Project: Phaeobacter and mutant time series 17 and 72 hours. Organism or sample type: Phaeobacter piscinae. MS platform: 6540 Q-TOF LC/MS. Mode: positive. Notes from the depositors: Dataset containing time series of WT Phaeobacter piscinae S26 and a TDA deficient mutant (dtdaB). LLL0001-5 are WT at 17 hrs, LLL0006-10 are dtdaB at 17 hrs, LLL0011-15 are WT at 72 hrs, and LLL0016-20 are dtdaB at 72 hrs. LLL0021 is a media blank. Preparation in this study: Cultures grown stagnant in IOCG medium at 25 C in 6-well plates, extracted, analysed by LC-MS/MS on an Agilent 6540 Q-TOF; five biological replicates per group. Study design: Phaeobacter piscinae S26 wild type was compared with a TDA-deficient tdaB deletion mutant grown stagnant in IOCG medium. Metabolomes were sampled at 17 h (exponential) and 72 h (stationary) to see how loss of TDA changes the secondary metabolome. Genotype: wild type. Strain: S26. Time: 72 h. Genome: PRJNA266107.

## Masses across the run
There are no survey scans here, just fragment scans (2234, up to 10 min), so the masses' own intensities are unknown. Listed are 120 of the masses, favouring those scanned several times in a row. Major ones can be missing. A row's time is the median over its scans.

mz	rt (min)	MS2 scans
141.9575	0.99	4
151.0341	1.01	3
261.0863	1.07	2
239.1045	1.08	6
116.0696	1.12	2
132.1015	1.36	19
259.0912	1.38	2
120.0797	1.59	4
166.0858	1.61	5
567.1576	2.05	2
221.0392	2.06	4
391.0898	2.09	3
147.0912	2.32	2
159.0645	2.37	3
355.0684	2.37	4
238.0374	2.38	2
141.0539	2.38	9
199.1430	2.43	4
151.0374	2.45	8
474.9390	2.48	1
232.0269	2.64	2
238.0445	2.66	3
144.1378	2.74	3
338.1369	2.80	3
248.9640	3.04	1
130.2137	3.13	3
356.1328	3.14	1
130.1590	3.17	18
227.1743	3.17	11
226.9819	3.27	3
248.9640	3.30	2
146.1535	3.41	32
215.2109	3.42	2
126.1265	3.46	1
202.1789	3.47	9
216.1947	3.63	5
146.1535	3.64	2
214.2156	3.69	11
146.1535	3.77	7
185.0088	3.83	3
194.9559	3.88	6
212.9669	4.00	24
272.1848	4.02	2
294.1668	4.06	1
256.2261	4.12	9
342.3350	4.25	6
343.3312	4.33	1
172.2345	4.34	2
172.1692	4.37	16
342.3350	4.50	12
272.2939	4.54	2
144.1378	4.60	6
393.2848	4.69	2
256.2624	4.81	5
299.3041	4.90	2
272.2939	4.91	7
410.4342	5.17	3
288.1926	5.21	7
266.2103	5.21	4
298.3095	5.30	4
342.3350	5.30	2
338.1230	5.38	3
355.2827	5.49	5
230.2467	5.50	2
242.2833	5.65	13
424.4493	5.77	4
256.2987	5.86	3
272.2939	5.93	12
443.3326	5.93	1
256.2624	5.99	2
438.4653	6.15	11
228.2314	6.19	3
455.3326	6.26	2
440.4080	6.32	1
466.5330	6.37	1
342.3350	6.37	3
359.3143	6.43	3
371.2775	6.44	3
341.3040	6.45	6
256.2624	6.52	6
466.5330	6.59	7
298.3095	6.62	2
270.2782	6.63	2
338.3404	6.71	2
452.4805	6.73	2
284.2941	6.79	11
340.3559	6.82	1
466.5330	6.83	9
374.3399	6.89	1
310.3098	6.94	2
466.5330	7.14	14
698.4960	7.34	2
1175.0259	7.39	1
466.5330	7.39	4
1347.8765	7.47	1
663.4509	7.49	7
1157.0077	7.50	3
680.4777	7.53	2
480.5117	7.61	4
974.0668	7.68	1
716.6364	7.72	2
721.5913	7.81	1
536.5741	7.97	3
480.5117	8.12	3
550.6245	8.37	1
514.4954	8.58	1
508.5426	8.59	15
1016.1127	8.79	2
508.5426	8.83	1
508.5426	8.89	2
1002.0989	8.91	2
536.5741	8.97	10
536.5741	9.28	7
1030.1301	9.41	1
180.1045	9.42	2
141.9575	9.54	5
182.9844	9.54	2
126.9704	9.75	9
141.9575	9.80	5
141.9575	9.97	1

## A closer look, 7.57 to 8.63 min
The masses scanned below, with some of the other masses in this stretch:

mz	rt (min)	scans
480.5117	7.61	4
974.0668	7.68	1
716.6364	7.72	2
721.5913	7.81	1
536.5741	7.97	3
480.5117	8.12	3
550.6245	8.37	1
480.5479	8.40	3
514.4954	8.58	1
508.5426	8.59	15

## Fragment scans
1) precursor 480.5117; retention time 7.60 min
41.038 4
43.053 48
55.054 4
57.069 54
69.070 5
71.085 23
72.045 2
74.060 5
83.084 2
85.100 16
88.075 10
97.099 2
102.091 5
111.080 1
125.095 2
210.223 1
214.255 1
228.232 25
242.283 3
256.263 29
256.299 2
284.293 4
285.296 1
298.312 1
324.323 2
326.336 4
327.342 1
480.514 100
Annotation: Ion C32H66NO+, likely [M+H]+ of C32H65NO; structure open. Class: Fatty Acyls.
Peak assignments:
480.514 precursor
284.293 C18H38NO+ (C14H28 lost)
256.263 C16H34NO+
242.283 C16H36N+
228.232 C14H30NO+
102.091 C5H12NO+
88.075 C4H10NO+
85.100 C6H13+
74.060 C3H8NO+
71.085 C5H11+
69.070 C5H9+
57.069 C4H9+
55.054 C4H7+
43.053 C3H7+
41.038 C3H5+

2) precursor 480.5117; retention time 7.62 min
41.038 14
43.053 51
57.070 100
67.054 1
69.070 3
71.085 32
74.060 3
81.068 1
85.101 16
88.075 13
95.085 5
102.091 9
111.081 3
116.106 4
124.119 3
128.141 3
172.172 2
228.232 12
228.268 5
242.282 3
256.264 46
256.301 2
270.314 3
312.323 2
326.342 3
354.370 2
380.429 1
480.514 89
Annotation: Ion C32H66NO+, likely [M+H]+ of C32H65NO; structure open.
Peak assignments:
480.514 precursor
256.264 C16H34NO+
228.268 C15H34N+
228.232 C14H30NO+
102.091 C5H12NO+
95.085 C7H11+
88.075 C4H10NO+
85.101 C6H13+
71.085 C5H11+
57.070 C4H9+
43.053 C3H7+
41.038 C3H5+

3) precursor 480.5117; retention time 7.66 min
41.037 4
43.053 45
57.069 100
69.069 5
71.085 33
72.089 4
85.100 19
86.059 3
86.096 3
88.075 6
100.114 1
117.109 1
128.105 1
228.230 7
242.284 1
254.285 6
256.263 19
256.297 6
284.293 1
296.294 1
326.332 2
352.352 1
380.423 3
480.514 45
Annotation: Ion C32H66NO+, likely [M+H]+ of C32H65NO; structure open. Class: Fatty Acyls.
Peak assignments:
480.514 precursor
256.263 C16H34NO+
254.285 C17H36N+
88.075 C4H10NO+
85.100 C6H13+
71.085 C5H11+
69.069 C5H9+
57.069 C4H9+

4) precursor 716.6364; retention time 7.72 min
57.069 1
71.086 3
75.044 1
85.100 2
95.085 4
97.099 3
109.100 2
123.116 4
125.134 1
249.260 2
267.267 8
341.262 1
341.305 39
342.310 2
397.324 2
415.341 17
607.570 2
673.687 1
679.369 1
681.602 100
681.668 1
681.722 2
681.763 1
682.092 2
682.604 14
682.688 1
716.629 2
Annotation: Ion C42H86NO7+, likely [M+NH4]+ of C42H82O7; structure open. Class: Glycerolipids.
Peak assignments:
681.602 C42H81O6+ (H2O + NH3 lost)
415.341 C24H47O5+
341.305 C21H41O3+
267.267 C18H35O+
123.116 C9H15+
95.085 C7H11+
Chance of each structure for C42H82O7 [M+NH4]+:
CCCCCCCCCCCCCCCCCC(=O)OCC(O)COCC(O)COC(=O)CCCCCCCCCCCCCCCCC: 12%
CCCCCCCCCCCCCCCCCC(=O)OCC(COCC(O)CO)OC(=O)CCCCCCCCCCCCCCCCC: 7%
CCCCCCCCCCCCCCCCCC(=O)OC(CO)COCC(CO)OC(=O)CCCCCCCCCCCCCCCCC: 6%
CCCCCCCCCCCCCCCCCC(=O)OCC(O)COCC(CO)OC(=O)CCCCCCCCCCCCCCCCC: 4%
CCCCCCCCCCCCCCCCCC(=O)OCC(COC(=O)CCCCCCCCCCCCCCCCC)OCC(O)CO (in silico): 3%
other: 68%

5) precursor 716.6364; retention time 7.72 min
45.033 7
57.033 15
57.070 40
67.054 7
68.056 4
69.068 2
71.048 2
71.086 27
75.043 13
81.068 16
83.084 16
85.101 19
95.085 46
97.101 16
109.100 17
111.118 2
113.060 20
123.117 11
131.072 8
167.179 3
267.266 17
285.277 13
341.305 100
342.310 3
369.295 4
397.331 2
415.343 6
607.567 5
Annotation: Ion C42H86NO7+, likely [M+NH4]+ of C42H82O7; structure open.
Peak assignments:
607.567 C39H75O4+
415.343 C24H47O5+
341.305 C21H41O3+
285.277 C18H37O2+
267.266 C18H35O+
123.117 C9H15+
113.060 C6H9O2+
97.101 C7H13+
95.085 C7H11+
85.101 C6H13+
83.084 C6H11+
71.086 C5H11+
67.054 C5H7+
57.070 C4H9+
57.033 C3H5O+
45.033 C2H5O+
Chance of each structure for C42H82O7 [M+NH4]+:
CCCCCCCCCCCCCCCCCC(=O)OCC(COCC(O)CO)OC(=O)CCCCCCCCCCCCCCCCC: 16%
CCCCCCCCCCCCCCCCCC(=O)OCC(COC(=O)CCCCCCCCCCCCCCCCC)OCC(O)CO (in silico): 6%
CCCCCCCCCCCCCCCCCC(=O)OCC(O)COCC(CO)OC(=O)CCCCCCCCCCCCCCCCC: 5%
CC(C)CCCCCCCCCCCCCCC(=O)OCC(O)COCC(O)COC(=O)CCCCCCCCCCCCCCC(C)C: 5%
CCCCCCCCCCCCCCCCCC(=O)OCC(O)COCC(O)COC(=O)CCCCCCCCCCCCCCCCC: 4%
other: 64%

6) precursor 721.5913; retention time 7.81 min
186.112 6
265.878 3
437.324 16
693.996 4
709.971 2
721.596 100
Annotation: Ion C42H82NaO7+, likely [M+Na]+ of C42H82O7; structure open. This ion alone may not settle the call.
Peak assignments:
721.596 precursor
437.324 C24H46NaO5+

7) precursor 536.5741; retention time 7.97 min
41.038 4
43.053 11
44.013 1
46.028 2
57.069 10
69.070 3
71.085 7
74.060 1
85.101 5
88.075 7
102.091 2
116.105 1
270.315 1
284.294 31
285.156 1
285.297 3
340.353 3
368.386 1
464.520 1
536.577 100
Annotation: Ion C36H74NO+, likely [M+H]+ of C36H73NO; structure open.
Peak assignments:
536.577 precursor
368.386 C24H50NO+ (C12H24 lost)
284.294 C18H38NO+
102.091 C5H12NO+
88.075 C4H10NO+
85.101 C6H13+
71.085 C5H11+
69.070 C5H9+
57.069 C4H9+
46.028 CH4NO+
44.013 CH2NO+
43.053 C3H7+
41.038 C3H5+

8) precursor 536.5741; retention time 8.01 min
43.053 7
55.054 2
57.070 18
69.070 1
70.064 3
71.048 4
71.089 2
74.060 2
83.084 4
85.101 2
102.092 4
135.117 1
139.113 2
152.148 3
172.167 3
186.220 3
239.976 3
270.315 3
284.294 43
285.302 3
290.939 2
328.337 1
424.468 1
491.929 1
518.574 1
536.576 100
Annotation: Composition C36H74NO+; not identified further.
Peak assignments:
536.576 precursor
284.294 C18H38NO+
270.315 C18H40N+
102.092 C5H12NO+
83.084 C6H11+
74.060 C3H8NO+
71.048 C4H7O+
70.064 C4H8N+
57.070 C4H9+
43.053 C3H7+

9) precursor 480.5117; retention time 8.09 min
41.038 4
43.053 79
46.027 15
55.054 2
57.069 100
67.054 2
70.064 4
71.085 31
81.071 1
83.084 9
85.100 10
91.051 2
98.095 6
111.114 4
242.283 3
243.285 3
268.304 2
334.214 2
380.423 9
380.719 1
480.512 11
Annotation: Composition C32H66NO+; not identified further.
Peak assignments:
480.512 precursor
380.423 C26H54N+ (C6H12O lost)
85.100 C6H13+
71.085 C5H11+
70.064 C4H8N+
57.069 C4H9+
43.053 C3H7+

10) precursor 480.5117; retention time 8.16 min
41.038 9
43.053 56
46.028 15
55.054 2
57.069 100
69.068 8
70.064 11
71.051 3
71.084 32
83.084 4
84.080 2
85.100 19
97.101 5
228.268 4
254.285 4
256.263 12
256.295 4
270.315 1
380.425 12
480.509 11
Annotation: Ion C32H66NO+, likely [M+H]+ of C32H65NO; structure open.
Peak assignments:
480.509 precursor
380.425 C26H54N+ (C6H12O lost)
256.263 C16H34NO+
254.285 C17H36N+
97.101 C7H13+
85.100 C6H13+
70.064 C4H8N+
57.069 C4H9+
46.028 CH4NO+
43.053 C3H7+
41.038 C3H5+
Chance of each structure for C32H65NO [M+H]+:
CCCCCCCCCCCCCCCCN(C=O)CCCCCCCCCCCCCCC (in silico): 16%
N-hexadecylhexadecanamide, CCCCCCCCCCCCCCCCNC(=O)CCCCCCCCCCCCCCC: 3%
other: 81%

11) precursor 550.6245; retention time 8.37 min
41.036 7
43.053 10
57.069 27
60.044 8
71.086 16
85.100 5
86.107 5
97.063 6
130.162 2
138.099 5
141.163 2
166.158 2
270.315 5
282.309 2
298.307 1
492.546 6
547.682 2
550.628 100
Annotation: Ion formula probably C38H80N+. Class: Organonitrogen compounds.
Peak assignments:
550.628 precursor
270.315 C18H40N+
141.163 C10H21+
71.086 C5H11+
57.069 C4H9+
43.053 C3H7+

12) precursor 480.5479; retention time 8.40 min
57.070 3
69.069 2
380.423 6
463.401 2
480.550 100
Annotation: Composition C33H70N+; not identified further. Class: Organonitrogen compounds.
Peak assignments:
480.550 precursor
380.423 C26H54N+ (C7H16 lost)
69.069 C5H9+
57.070 C4H9+

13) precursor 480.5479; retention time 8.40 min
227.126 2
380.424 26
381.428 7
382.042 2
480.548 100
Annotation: Composition C33H70N+; not identified further.
Peak assignments:
480.548 precursor
380.424 C26H54N+ (C7H16 lost)
Chance of each structure:
dodecyl(triheptyl)azanium, CCCCCCCCCCCC[N+](CCCCCCC)(CCCCCCC)CCCCCCC as [M]+: 24%
didecyl-heptyl-hexylazanium, CCCCCCCCCC[N+](CCCCCC)(CCCCCCC)CCCCCCCCCC as [M]+: 5%
N-hexadecyl-N-methylhexadecan-1-amine, CCCCCCCCCCCCCCCCN(C)CCCCCCCCCCCCCCCC as [M+H]+: 3%
other: 68%

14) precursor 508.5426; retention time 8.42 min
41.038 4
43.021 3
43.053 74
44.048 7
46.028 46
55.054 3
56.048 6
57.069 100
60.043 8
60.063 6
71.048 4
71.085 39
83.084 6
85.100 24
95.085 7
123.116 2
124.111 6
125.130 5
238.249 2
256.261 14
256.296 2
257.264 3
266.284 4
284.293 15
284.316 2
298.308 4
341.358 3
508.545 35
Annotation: Ion C34H70NO+, likely [M+H]+ of C34H69NO; structure open.
Peak assignments:
508.545 precursor
284.293 C18H38NO+
256.261 C16H34NO+
124.111 C8H14N+
95.085 C7H11+
85.100 C6H13+
71.085 C5H11+
71.048 C4H7O+
60.043 C2H6NO+
57.069 C4H9+
46.028 CH4NO+
43.053 C3H7+

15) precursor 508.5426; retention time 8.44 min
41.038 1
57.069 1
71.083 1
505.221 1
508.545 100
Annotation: Ion formula probably C34H70NO+.
Peak assignments:
508.545 precursor
57.069 C4H9+
41.038 C3H5+
Chance of each structure for C34H69NO [M+H]+:
N-octadecylhexadecanamide, CCCCCCCCCCCCCCCCCCNC(=O)CCCCCCCCCCCCCCC: 23%
N-heptylheptacosanamide, CCCCCCCCCCCCCCCCCCCCCCCCCCC(=O)NCCCCCCC: 6%
N-hexadecyloctadecanamide, CCCCCCCCCCCCCCCCCC(=O)NCCCCCCCCCCCCCCCC: 4%
other: 67%

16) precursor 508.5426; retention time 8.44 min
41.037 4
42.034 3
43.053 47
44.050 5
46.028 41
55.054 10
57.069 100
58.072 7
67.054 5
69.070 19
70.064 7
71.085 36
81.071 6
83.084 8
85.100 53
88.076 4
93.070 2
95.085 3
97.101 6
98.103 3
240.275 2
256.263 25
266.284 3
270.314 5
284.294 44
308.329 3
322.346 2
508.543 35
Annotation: Ion C34H70NO+, likely [M+H]+ of C34H69NO; structure open.
Peak assignments:
508.543 precursor
284.294 C18H38NO+
270.314 C18H40N+
256.263 C16H34NO+
97.101 C7H13+
88.076 C4H10NO+
85.100 C6H13+
83.084 C6H11+
81.071 C6H9+
71.085 C5H11+
70.064 C4H8N+
69.070 C5H9+
67.054 C5H7+
57.069 C4H9+
55.054 C4H7+
46.028 CH4NO+
44.050 C2H6N+
43.053 C3H7+
41.037 C3H5+

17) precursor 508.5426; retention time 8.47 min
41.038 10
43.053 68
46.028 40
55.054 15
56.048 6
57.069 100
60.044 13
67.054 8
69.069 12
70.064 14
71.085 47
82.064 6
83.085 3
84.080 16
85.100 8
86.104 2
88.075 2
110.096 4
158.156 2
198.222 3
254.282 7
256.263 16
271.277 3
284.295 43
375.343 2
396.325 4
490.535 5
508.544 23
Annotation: Ion C34H70NO+, likely [M+H]+ of C34H69NO; structure open.
Peak assignments:
508.544 precursor
490.535 C34H68N+ (H2O lost)
284.295 C18H38NO+
256.263 C16H34NO+
85.100 C6H13+
84.080 C5H10N+
71.085 C5H11+
70.064 C4H8N+
69.069 C5H9+
67.054 C5H7+
60.044 C2H6NO+
57.069 C4H9+
56.048 C3H6N+
55.054 C4H7+
46.028 CH4NO+
43.053 C3H7+
41.038 C3H5+

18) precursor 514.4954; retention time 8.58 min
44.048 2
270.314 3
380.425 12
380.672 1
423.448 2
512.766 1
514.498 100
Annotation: Ion formula probably C35H64NO+.
Peak assignments:
514.498 precursor
380.425 C26H54N+ (C9H10O lost)
270.314 C18H40N+
Chance of each structure for C35H63NO [M+H]+:
N-phenylnonacosanamide, CCCCCCCCCCCCCCCCCCCCCCCCCCCCC(=O)Nc1ccccc1: 11%
CC(C)CCCC(C)C1CCC2C3CC=C4CC(OCCCCCCCCN)CCC4(C)C3CCC12C: 4%
other: 85%

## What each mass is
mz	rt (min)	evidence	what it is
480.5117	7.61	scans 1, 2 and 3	probably C32H65NO [M+H]+
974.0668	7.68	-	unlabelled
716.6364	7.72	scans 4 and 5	probably C42H82O7 [M+NH4]+
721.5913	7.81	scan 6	probably C42H82O7 [M+Na]+
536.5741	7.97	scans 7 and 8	probably C36H73NO [M+H]+
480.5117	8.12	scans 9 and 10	probably C32H65NO [M+H]+
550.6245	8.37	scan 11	tentatively C38H80N+
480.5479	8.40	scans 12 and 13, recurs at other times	C33H70N+ (perhaps background, or a peak's tail)
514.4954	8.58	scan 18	tentatively C35H64NO+
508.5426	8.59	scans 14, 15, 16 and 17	probably C34H69NO [M+H]+